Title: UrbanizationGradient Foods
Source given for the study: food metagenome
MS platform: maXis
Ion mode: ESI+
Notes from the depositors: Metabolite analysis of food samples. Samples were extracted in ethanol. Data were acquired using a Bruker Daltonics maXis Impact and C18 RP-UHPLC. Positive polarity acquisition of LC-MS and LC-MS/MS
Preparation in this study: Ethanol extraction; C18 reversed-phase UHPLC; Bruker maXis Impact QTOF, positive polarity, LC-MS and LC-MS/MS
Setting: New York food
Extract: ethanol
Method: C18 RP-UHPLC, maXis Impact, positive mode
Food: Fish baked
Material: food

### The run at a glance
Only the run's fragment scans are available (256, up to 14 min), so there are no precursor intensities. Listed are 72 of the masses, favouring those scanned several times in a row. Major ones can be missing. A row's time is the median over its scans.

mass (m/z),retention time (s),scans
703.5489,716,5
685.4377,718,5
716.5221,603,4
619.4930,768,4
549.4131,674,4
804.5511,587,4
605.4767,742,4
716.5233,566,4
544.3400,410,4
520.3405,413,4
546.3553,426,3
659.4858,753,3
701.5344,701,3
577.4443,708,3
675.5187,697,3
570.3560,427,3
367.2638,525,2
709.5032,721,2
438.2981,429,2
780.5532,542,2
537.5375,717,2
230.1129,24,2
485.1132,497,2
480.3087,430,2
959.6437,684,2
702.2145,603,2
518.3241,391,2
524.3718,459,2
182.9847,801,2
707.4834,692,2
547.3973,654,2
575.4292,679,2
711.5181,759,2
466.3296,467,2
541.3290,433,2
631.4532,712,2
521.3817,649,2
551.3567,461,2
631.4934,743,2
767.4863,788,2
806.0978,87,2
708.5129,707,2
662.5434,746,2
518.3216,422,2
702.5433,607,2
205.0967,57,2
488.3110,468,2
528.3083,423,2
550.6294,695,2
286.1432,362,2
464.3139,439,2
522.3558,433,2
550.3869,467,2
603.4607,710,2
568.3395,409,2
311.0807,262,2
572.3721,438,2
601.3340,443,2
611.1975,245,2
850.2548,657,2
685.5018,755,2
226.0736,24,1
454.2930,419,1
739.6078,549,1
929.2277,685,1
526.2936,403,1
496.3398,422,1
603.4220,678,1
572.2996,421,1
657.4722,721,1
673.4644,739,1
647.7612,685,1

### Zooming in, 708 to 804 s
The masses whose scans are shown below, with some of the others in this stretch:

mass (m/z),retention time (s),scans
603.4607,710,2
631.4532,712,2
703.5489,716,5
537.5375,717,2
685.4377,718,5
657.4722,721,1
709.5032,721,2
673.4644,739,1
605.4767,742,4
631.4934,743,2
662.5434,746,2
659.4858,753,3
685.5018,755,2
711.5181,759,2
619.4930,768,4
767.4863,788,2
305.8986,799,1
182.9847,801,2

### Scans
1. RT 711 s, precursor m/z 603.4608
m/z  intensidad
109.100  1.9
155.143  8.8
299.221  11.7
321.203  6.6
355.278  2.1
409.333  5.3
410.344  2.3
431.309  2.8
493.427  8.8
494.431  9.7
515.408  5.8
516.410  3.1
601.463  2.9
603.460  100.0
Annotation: Tentative composition C35H64NaO6+.
Assigned peaks: 603.460 = precursor; 493.427 = C31H57O4+; 321.203 = C17H30NaO4+; 299.221 = C17H31O4+; 155.143 = C10H19O+; 109.100 = C8H13+

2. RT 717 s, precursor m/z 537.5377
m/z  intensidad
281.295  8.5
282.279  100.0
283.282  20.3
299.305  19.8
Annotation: [M+H]+ of C34H68N2O2; a weak lead is N-[2-(hexadecanoylamino)ethyl]hexadecanamide, CCCCCCCCCCCCCCCC(=O)NCCNC(=O)CCCCCCCCCCCCCCC or something close to it. Class: Fatty Acyls.
Assigned peaks: 299.305 = C18H39N2O+; 282.279 = C18H36NO+; 281.295 = C18H37N2+

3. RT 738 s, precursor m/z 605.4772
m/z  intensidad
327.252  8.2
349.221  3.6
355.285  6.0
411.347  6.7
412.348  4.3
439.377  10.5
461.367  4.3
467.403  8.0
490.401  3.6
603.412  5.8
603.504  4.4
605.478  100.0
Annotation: Ion C35H66NaO6+, likely [M+Na]+ of C35H66O6; structure open. Class: Glycerolipids. A better scan would help confirm this.
Assigned peaks: 605.478 = precursor; 411.347 = C25H47O4+; 355.285 = C21H39O4+; 327.252 = C19H35O4+

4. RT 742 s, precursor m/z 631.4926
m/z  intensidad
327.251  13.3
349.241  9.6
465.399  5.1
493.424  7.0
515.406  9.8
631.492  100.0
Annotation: Tentative composition C37H68NaO6+.
Assigned peaks: 631.492 = precursor; 515.406 = C31H56NaO4+

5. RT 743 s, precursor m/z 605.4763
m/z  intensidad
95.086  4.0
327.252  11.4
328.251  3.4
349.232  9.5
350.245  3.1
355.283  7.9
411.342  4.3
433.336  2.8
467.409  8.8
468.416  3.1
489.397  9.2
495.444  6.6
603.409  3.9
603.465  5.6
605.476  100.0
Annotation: Composition C35H66NaO6+; not identified further. A better scan would help confirm this.

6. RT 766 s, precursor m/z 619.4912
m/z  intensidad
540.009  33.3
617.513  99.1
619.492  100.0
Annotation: Composition C36H68NaO6+; not identified further. A better scan would help confirm this.

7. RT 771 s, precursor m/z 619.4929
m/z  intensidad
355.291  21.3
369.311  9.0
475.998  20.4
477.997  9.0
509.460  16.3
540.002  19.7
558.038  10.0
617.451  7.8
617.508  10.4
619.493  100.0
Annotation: Composition C36H68NaO6+; not identified further. A better scan would help confirm this.

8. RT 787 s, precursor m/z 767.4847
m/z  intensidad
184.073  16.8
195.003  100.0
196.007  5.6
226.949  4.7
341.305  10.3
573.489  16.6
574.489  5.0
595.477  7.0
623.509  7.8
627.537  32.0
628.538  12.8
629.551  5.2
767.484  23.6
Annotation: Ion C40H73NaO10P+, likely [M+Na]+ of C40H73O10P; structure open. Class: Glycerophospholipids.
Assigned peaks: 767.484 = precursor; 573.489 = C37H65O4+; 341.305 = C21H41O3+; 195.003 = C3H9NaO6P+

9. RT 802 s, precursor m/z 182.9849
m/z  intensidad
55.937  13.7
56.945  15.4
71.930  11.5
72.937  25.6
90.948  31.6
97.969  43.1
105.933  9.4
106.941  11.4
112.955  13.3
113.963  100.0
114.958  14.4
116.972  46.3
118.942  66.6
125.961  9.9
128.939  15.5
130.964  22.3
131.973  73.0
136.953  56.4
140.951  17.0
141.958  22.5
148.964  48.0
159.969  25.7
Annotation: Likely inorganic or metal-containing ion.

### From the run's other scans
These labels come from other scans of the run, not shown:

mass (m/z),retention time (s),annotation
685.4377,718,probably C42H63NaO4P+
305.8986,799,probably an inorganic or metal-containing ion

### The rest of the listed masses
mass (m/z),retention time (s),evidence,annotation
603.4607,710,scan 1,tentatively C35H64NaO6+
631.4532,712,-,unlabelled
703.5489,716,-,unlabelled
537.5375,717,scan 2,"tentatively N-[2-(hexadecanoylamino)ethyl]hexadecanamide or an isomer, C34H68N2O2 [M+H]+, usually a lab contaminant"
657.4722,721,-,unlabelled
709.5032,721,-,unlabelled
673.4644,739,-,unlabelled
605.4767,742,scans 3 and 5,probably C35H66O6 [M+Na]+
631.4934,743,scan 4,tentatively C37H68NaO6+
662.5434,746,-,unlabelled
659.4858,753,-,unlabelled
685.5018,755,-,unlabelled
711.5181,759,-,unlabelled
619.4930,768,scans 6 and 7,probably C36H68NaO6+
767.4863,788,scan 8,probably C40H73O10P [M+Na]+
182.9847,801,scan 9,probably an inorganic or metal-containing ion